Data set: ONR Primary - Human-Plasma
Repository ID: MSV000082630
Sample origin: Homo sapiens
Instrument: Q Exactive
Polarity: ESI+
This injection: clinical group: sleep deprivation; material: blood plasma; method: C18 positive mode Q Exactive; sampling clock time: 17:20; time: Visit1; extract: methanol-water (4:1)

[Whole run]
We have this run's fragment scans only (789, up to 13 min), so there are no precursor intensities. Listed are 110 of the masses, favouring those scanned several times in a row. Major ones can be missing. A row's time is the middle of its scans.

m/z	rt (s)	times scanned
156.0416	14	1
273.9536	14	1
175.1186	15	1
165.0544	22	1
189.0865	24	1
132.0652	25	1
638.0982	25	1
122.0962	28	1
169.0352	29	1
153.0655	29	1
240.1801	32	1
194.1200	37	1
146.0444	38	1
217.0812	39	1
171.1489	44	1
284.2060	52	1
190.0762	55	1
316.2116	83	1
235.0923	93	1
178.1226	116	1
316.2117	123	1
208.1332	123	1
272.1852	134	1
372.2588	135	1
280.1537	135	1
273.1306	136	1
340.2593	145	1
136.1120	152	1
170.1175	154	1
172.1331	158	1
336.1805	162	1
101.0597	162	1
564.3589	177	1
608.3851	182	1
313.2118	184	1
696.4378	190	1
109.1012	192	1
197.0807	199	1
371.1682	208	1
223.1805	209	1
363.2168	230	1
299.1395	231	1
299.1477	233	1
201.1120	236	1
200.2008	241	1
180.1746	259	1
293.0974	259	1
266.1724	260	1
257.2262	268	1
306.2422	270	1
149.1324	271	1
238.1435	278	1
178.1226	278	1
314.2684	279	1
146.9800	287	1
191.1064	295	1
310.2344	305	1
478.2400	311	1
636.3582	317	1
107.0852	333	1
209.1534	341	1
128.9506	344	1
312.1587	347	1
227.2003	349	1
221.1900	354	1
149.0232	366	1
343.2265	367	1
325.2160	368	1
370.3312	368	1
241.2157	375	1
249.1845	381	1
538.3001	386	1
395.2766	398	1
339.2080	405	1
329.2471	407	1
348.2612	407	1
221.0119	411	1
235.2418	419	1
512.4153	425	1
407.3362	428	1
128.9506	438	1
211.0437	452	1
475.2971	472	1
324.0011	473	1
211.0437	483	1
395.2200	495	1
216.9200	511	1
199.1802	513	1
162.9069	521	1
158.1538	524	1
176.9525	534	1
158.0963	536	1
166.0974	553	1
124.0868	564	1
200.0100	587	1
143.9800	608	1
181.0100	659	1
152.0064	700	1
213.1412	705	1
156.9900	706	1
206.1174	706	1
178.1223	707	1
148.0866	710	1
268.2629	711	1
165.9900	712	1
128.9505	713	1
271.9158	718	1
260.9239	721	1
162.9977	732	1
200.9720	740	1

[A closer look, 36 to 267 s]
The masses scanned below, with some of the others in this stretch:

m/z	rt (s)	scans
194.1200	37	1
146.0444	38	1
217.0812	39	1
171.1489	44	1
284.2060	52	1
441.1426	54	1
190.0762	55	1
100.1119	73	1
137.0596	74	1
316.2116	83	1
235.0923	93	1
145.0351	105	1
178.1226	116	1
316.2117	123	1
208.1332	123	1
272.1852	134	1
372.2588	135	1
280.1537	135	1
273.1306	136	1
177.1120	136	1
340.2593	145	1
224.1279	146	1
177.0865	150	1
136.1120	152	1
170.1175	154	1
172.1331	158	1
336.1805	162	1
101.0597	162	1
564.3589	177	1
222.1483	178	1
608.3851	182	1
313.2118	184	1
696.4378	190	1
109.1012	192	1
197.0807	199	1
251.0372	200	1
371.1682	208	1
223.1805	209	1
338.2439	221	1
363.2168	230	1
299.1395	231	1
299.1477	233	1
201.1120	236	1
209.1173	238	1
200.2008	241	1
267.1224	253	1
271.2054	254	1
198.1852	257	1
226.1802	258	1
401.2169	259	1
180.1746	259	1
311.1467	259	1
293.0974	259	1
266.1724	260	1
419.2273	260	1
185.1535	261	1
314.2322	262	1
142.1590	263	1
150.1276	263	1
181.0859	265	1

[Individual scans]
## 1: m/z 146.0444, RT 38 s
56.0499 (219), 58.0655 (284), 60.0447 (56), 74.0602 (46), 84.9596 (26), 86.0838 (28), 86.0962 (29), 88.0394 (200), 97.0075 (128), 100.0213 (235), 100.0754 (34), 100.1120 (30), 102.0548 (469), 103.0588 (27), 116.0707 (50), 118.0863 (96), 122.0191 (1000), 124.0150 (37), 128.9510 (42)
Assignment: Best ion formula, uncertain: C5H8NO4+. Some main peaks are unassigned, so the spectrum may be mixed.

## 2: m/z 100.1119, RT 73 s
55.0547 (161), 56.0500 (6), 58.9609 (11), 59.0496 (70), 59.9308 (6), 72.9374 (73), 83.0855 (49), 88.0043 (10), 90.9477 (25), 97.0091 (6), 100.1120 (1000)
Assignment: The ion is C6H14N+. Confidence 1.00.
Peaks: 100.1120: C6H14N+ (precursor); 83.0855: C6H11+ (NH3 lost); 56.0500: C3H6N+ (C3H8 lost); 55.0547: C4H7+ (C2H7N lost)

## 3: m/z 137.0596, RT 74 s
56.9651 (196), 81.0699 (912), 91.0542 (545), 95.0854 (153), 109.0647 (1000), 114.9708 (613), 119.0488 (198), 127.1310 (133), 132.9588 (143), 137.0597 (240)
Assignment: The ion is C8H9O2+. Confidence 1.00.
Structure candidates for C8H8O2 [M+H]+, most likely first: Phenylacetic acid, O=C(O)Cc1ccccc1, p=0.13; 5-[(E)-but-2-enylidene]furan-2-one, CC=CC=C1C=CC(=O)O1, p=0.03; none of these, p=0.84
Peaks: 137.0597: C8H9O2+ (precursor); 119.0488: C8H7O+ (H2O lost); 109.0647: C7H9O+ (CO lost); 91.0542: C7H7+ (CH2O2 lost); 81.0699: C6H9+ (C2O2 lost)

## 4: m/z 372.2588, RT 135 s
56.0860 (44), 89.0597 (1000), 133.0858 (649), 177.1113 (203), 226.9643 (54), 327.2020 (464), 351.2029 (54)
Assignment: Likely formula C16H34O8 ([M+NH4]+, ion C16H38NO8+). Confidence 0.94.
Structure candidates for C16H34O8 [M+NH4]+, most likely first: CCOCCOCCOCCOCCOCCOCCOCCO, p=0.20; none of these, p=0.80
Peaks: 327.2020: C14H31O8+ (C2H7N lost); 177.1113: C8H17O4+; 133.0858: C6H13O3+; 89.0597: C4H9O2+

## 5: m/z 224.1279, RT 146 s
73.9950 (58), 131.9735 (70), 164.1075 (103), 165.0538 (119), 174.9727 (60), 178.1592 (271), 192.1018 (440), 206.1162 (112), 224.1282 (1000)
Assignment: The ion is C12H18NO3+. A better scan would help confirm this. Confidence 0.96.
Peaks: 224.1282: C12H18NO3+ (precursor); 192.1018: C11H14NO2+ (CH4O lost); 165.0538: C9H9O3+ (C3H9N lost); 164.1075: C10H14NO+ (C2H4O2 lost)

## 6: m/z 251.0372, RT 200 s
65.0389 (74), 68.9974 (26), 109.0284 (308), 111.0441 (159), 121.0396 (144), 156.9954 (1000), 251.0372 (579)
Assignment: [M+H]+ of Bisphenol S (C12H10O4S); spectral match. O=S(=O)(c1ccc(O)cc1)c1ccc(O)cc1.
Peaks: 251.0372: C12H11O4S+ (precursor); 156.9954: C6H5O3S+ (piece *S(=O)(=O)c1ccc(O)cc1); 111.0441: C6H7O2+; 109.0284: C6H5O2+; 68.9974: C3HO2+; 65.0389: C5H5+

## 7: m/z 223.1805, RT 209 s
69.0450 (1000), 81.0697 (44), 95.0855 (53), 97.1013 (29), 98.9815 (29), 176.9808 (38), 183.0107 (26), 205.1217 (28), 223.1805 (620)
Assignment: Likely formula C13H22N2O ([M+H]+, ion C13H23N2O+). Confidence 0.97.
Structure candidates for C13H22N2O [M+H]+, most likely first: 1-imidazol-1-yldecan-1-one, CCCCCCCCCC(=O)n1ccnc1, p=0.09; 5-imidazol-1-yl-5-methyl-2-propan-2-ylcyclohexan-1-ol, CC(C)C1CCC(C)(n2ccnc2)CC1O, p=0.04; none of these, p=0.87
Peaks: 223.1805: C13H23N2O+ (precursor); 95.0855: C7H11+; 81.0697: C6H9+; 69.0450: C3H5N2+

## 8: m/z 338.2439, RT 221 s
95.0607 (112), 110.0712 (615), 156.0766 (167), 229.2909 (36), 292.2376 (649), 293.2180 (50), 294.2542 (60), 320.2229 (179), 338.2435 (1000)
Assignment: Likely formula C18H31N3O3 ([M+H]+, ion C18H32N3O3+). Confidence 0.97. Likely class: Carboxylic acids and derivatives.
Structure candidates for C18H31N3O3 [M+H]+, most likely first: 2-(dodecanoylamino)-3-(1H-imidazol-5-yl)propanoic acid, CCCCCCCCCCCC(=O)NC(Cc1cnc[nH]1)C(=O)O, p=0.26; none of these, p=0.74
Peaks: 338.2435: C18H32N3O3+ (precursor); 294.2542: C17H32N3O+ (CO2 lost); 292.2376: C17H30N3O+ (CH2O2 lost); 156.0766: C6H10N3O2+; 110.0712: C5H8N3+; 95.0607: C5H7N2+

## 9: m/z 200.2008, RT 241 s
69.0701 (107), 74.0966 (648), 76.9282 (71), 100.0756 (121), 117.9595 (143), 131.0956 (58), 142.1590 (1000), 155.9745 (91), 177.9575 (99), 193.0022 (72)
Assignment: Likely formula C12H25NO ([M+H]+, ion C12H26NO+). Confidence 0.84.
Structure candidates for C12H25NO [M+H]+, most likely first: CCCCCCCNC(C)CC(C)=O (in silico), p=0.12; none of these, p=0.88
Peaks: 142.1590: C9H20N+ (C3H6O lost); 100.0756: C5H10NO+; 74.0966: C4H12N+; 69.0701: C5H9+

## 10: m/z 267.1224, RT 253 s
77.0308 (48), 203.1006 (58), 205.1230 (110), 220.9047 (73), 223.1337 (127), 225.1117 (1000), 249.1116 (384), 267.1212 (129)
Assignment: The ion is C14H19O5+. Confidence 1.00.
Peaks: 267.1212: C14H19O5+ (precursor); 249.1116: C14H17O4+ (H2O lost); 225.1117: C12H17O4+ (C2H2O lost); 205.1230: C13H17O2+ (CH2O3 lost)

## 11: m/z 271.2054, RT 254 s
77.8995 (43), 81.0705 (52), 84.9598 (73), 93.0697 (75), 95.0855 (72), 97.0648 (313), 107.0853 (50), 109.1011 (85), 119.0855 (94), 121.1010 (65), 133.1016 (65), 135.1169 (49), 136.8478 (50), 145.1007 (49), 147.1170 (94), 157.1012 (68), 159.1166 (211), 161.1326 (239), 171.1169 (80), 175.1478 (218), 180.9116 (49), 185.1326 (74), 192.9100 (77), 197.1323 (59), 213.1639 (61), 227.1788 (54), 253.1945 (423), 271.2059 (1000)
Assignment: The ion is C19H27O+. Confidence 1.00. Likely class: Steroids and steroid derivatives.
Peaks: 271.2059: C19H27O+ (precursor); 253.1945: C19H25+ (H2O lost); 227.1788: C17H23+ (C2H4O lost); 213.1639: C16H21+ (C3H6O lost); 197.1323: C15H17+ (C4H10O lost); 185.1326: C14H17+ (C5H10O lost); 175.1478: C13H19+ (C6H8O lost); 171.1169: C13H15+; 161.1326: C12H17+; 159.1166: C12H15+; 157.1012: C12H13+; 147.1170: C11H15+; 145.1007: C11H13+; 135.1169: C10H15+; 133.1016: C10H13+; 121.1010: C9H13+; 119.0855: C9H11+; 109.1011: C8H13+; 107.0853: C8H11+; 97.0648: C6H9O+; 95.0855: C7H11+; 93.0697: C7H9+; 81.0705: C6H9+

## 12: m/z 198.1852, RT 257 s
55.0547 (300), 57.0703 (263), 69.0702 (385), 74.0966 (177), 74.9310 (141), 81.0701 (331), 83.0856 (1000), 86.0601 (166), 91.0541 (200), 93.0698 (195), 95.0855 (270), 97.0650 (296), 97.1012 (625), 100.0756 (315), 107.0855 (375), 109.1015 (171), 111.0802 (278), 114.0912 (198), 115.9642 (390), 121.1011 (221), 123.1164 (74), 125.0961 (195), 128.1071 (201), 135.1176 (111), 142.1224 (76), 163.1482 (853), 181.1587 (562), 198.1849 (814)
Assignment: The ion is C12H24NO+. Confidence 1.00.
Structure candidates for C12H25NO2 [M+H-H2O]+, most likely first: 3-hydroxydodecanamide, CCCCCCCCCC(O)CC(N)=O, p=0.07; CCCCCCC(O)CCCCC(N)=O (in silico), p=0.03; none of these, p=0.90
Peaks: 198.1849: C12H24NO+ (precursor); 181.1587: C12H21O+ (NH3 lost); 163.1482: C12H19+ (H2O + NH3 lost); 142.1224: C8H16NO+ (C4H8 lost); 135.1176: C10H15+; 128.1071: C7H14NO+ (C5H10 lost); 125.0961: C8H13O+ (C4H11N lost); 123.1164: C9H15+ (C3H9NO lost); 121.1011: C9H13+; 114.0912: C6H12NO+ (C6H12 lost); 111.0802: C7H11O+ (C5H13N lost); 109.1015: C8H13+ (C4H11NO lost); 107.0855: C8H11+; 100.0756: C5H10NO+ (C7H14 lost); 97.1012: C7H13+; 97.0650: C6H9O+; 95.0855: C7H11+; 93.0698: C7H9+; 91.0541: C7H7+; 86.0601: C4H8NO+; 83.0856: C6H11+; 81.0701: C6H9+; 74.0966: C4H12N+; 69.0702: C5H9+; 57.0703: C4H9+; 55.0547: C4H7+

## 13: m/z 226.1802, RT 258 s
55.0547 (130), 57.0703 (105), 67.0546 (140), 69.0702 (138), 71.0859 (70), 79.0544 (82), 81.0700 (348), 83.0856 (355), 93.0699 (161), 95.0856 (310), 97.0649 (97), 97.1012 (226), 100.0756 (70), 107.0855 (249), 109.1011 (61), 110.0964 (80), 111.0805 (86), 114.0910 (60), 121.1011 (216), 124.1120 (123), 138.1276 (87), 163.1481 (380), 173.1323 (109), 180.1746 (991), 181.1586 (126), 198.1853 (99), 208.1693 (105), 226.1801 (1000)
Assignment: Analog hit: FA 13:1;O2 | [M+H-H2O]+ | delta -0.9840 | +HN -O. Ion formula C13H24NO2+. Reads as O replaced by NH (such as acid to amide). Treat the relationship as a lead only.
Peaks: 226.1801: C13H24NO2+ (precursor); 181.1586: C12H21O+ (CH3NO lost); 180.1746: C12H22N+ (CH2O2 lost); 163.1481: C12H19+ (CH5NO2 lost); 138.1276: C9H16N+ (C4H8O2 lost); 124.1120: C8H14N+; 121.1011: C9H13+; 114.0910: C6H12NO+; 111.0805: C7H11O+; 110.0964: C7H12N+; 109.1011: C8H13+; 107.0855: C8H11+; 100.0756: C5H10NO+; 97.1012: C7H13+; 97.0649: C6H9O+; 95.0856: C7H11+; 93.0699: C7H9+; 83.0856: C6H11+; 81.0700: C6H9+; 79.0544: C6H7+; 71.0859: C5H11+; 69.0702: C5H9+; 67.0546: C5H7+; 57.0703: C4H9+; 55.0547: C4H7+

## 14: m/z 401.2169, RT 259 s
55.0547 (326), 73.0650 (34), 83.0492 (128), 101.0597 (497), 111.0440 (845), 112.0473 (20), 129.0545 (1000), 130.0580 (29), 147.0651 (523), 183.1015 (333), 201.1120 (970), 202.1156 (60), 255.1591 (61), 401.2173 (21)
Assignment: The ion is C20H33O8+. Confidence 1.00.
Peaks: 401.2173: C20H33O8+ (precursor); 255.1591: C14H23O4+; 201.1120: C10H17O4+; 183.1015: C10H15O3+; 147.0651: C6H11O4+; 129.0545: C6H9O3+; 111.0440: C6H7O2+; 101.0597: C5H9O2+; 83.0492: C5H7O+; 55.0547: C4H7+

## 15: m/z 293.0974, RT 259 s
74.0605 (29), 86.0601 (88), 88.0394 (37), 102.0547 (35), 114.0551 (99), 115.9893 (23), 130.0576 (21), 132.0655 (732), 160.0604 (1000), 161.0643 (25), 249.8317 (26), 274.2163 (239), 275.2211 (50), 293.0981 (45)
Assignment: [M+H]+ of EDTA (C10H16N2O8); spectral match. O=C(O)CN(CCN(CC(=O)O)CC(=O)O)CC(=O)O.
Peaks: 293.0981: C10H17N2O8+ (precursor); 160.0604: C6H10NO4+ (piece *CCN(CC(=O)O)CC(=O)O); 132.0655: C5H10NO3+; 114.0551: C5H8NO2+; 102.0547: C4H8NO2+; 88.0394: C3H6NO2+; 86.0601: C4H8NO+; 74.0605: C3H8NO+

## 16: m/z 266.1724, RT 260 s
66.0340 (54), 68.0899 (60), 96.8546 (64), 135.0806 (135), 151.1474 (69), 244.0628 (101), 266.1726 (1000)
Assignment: The ion is C13H25NNaO3+. Another ion of the same compound would help confirm this. Confidence 0.93.
Peaks: 266.1726: C13H25NNaO3+ (precursor); 151.1474: C11H19+; 135.0806: C9H11O+; 66.0340: C4H4N+

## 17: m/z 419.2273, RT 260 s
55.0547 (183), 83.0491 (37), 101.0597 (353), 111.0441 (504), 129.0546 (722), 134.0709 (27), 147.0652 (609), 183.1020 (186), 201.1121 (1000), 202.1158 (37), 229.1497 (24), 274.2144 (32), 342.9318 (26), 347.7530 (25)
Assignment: Level 3: C20H34O9 | [M+H]+ | (AA-BD)2 linear or isomer | C(=O)(CCCCC(=O)OCCCCOC(=O)CCCCC(=O)O)OCCCCO.
Peaks: 201.1121: C10H17O4+; 183.1020: C10H15O3+; 147.0652: C6H11O4+; 129.0546: C6H9O3+; 111.0441: C6H7O2+; 101.0597: C5H9O2+; 83.0491: C5H7O+; 55.0547: C4H7+

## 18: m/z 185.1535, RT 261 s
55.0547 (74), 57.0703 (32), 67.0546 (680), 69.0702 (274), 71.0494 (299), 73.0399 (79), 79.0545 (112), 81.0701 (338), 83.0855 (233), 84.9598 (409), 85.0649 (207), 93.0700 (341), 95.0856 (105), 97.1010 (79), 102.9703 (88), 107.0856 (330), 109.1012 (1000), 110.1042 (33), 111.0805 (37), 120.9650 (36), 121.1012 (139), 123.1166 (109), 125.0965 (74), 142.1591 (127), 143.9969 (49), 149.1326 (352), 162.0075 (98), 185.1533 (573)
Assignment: The ion is C11H21O2+. Confidence 1.00.
Structure candidates, most likely first: undecane-2,10-dione, CC(=O)CCCCCCCC(C)=O as [M+H]+, p=0.11; 4,6-dihydroxy-9-methyldecan-2-one, CC(=O)CC(O)CC(O)CCC(C)C as [M+H-H2O]+, p=0.04; none of these, p=0.85
Peaks: 185.1533: C11H21O2+ (precursor); 149.1326: C11H17+ (2 H2O lost); 125.0965: C8H13O+ (C3H8O lost); 123.1166: C9H15+ (C2H6O2 lost); 121.1012: C9H13+; 109.1012: C8H13+ (C3H8O2 lost); 107.0856: C8H11+; 97.1010: C7H13+ (C4H8O2 lost); 95.0856: C7H11+ (C4H10O2 lost); 93.0700: C7H9+; 85.0649: C5H9O+; 83.0855: C6H11+; 81.0701: C6H9+; 79.0545: C6H7+; 71.0494: C4H7O+; 69.0702: C5H9+; 67.0546: C5H7+; 55.0547: C4H7+

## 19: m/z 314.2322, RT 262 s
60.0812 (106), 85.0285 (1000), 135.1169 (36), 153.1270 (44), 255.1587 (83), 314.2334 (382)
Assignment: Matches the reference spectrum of CAR 10:1: C17H32NO4, ion [M]+.
Peaks: 314.2334: C17H32NO4+ (precursor); 255.1587: C14H23O4+ (C3H9N lost); 153.1270: C10H17O+; 135.1169: C10H15+; 85.0285: C4H5O2+; 60.0812: C3H10N+

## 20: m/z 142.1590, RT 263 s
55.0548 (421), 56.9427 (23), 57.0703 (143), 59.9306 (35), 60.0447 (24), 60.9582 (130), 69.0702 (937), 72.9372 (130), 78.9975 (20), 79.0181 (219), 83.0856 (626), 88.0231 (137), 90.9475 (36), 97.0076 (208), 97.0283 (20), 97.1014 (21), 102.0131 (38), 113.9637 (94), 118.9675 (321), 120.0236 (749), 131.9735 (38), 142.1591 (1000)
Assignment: The ion is C9H20N+. Confidence 1.00.
Peaks: 142.1591: C9H20N+ (precursor); 83.0856: C6H11+ (C3H9N lost); 69.0702: C5H9+ (C4H11N lost); 57.0703: C4H9+ (C5H11N lost); 55.0548: C4H7+ (C5H13N lost)

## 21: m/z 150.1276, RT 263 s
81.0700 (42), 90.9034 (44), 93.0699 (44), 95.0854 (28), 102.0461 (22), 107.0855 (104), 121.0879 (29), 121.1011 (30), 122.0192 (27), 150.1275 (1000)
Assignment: The ion is C10H16N+. Confidence 1.00.
Peaks: 150.1275: C10H16N+ (precursor); 121.1011: C9H13+ (CH3N lost); 121.0879: C8H11N+•; 107.0855: C8H11+ (C2H5N lost); 95.0854: C7H11+ (C3H5N lost); 93.0699: C7H9+ (C3H7N lost); 81.0700: C6H9+ (C4H7N lost)

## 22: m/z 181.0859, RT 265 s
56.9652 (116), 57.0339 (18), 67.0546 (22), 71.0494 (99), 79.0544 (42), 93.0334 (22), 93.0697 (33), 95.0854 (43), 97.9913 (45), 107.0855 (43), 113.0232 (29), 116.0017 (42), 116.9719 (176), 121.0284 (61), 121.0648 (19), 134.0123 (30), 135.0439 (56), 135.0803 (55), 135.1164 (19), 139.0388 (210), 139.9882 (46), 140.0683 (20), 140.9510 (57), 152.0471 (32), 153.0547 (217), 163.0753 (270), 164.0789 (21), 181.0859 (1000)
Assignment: Likely formula C10H12O3 ([M+H]+, ion C10H13O3+). Confidence 0.79.
Structure candidates for C10H12O3 [M+H]+, most likely first: 1-(2,4-Dihydroxyphenyl)-1-butanone, CCCC(=O)c1ccc(O)cc1O, p=0.07; 4-hydroxy-6-[(E)-pent-1-enyl]pyran-2-one, CCCC=Cc1cc(O)cc(=O)o1, p=0.05; none of these, p=0.88
Peaks: 181.0859: C10H13O3+ (precursor); 163.0753: C10H11O2+ (H2O lost); 153.0547: C8H9O3+ (C2H4 lost); 152.0471: C8H8O3+•; 139.0388: C7H7O3+ (C3H6 lost); 135.0803: C9H11O+ (CH2O2 lost); 135.0439: C8H7O2+ (C2H6O lost); 121.0648: C8H9O+ (C2H4O2 lost); 121.0284: C7H5O2+ (C3H8O lost); 113.0232: C5H5O3+ (C5H8 lost); 107.0855: C8H11+ (C2H2O3 lost); 95.0854: C7H11+ (C3H2O3 lost); 93.0697: C7H9+ (C3H4O3 lost); 93.0334: C6H5O+ (C4H8O2 lost); 79.0544: C6H7+; 71.0494: C4H7O+; 67.0546: C5H7+; 57.0339: C3H5O+

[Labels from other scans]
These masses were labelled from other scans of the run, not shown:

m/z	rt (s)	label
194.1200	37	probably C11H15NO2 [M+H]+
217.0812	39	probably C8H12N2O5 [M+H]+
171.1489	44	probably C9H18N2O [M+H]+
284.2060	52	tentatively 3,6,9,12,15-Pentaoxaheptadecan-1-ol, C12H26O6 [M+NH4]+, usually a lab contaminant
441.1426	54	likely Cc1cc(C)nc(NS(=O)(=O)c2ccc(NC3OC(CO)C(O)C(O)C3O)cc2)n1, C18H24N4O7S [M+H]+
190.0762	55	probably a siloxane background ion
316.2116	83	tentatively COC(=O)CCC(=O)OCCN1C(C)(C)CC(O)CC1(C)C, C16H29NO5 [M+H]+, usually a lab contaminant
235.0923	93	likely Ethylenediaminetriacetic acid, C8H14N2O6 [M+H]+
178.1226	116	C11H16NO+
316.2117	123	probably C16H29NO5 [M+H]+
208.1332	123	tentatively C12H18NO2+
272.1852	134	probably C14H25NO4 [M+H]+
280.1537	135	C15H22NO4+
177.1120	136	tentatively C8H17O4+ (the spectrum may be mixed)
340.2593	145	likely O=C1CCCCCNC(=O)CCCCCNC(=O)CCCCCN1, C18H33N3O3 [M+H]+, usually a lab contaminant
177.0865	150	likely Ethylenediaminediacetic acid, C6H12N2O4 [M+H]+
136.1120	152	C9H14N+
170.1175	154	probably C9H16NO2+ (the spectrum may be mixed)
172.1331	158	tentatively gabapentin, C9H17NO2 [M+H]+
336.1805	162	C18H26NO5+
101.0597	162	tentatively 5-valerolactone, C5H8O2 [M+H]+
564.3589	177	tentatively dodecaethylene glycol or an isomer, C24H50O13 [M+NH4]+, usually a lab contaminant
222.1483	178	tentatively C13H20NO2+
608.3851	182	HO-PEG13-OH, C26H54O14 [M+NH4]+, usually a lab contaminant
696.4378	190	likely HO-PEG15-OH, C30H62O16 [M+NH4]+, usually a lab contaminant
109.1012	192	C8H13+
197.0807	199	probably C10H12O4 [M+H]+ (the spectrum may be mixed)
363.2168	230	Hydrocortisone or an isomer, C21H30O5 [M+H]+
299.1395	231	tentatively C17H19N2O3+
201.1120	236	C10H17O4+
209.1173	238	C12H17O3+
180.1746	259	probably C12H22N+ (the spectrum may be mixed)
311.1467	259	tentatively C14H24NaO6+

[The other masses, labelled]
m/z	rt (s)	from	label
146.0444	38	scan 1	tentatively C5H8NO4+ (the spectrum may be mixed)
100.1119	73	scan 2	C6H14N+
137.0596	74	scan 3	C8H9O2+
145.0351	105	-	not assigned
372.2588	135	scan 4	probably C16H34O8 [M+NH4]+
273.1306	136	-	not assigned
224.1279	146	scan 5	probably C12H18NO3+
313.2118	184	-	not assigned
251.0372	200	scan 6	putatively Bisphenol S, C12H10O4S [M+H]+, usually a lab contaminant
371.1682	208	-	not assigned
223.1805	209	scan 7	probably C13H22N2O [M+H]+
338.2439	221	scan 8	probably C18H31N3O3 [M+H]+
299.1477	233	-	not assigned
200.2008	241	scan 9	probably C12H25NO [M+H]+
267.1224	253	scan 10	C14H19O5+
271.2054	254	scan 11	C19H27O+
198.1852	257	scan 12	C12H24NO+
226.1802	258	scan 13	C13H24NO2+
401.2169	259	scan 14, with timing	probably [M+H-H2O]+ of the molecule that gives 419.2273 (tentatively (AA-BD)2 linear or an isomer), usually a lab contaminant
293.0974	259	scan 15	putatively EDTA, C10H16N2O8 [M+H]+, usually a lab contaminant
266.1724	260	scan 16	probably C13H25NNaO3+
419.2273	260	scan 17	tentatively (AA-BD)2 linear or an isomer, C20H34O9 [M+H]+, usually a lab contaminant
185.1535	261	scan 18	C11H21O2+
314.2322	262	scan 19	putatively CAR 10:1, C17H32NO4 [M]+
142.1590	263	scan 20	C9H20N+
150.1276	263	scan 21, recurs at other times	C10H16N+ (perhaps background, or a peak's tail)
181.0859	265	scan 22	probably C10H12O3 [M+H]+

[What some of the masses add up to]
- At 260 s, 2 masses probably come from one molecule, tentatively (AA-BD)2 linear or an isomer (C20H34O9), usually a lab contaminant: 419.2273 [M+H]+ and 401.2169 [M+H-H2O]+.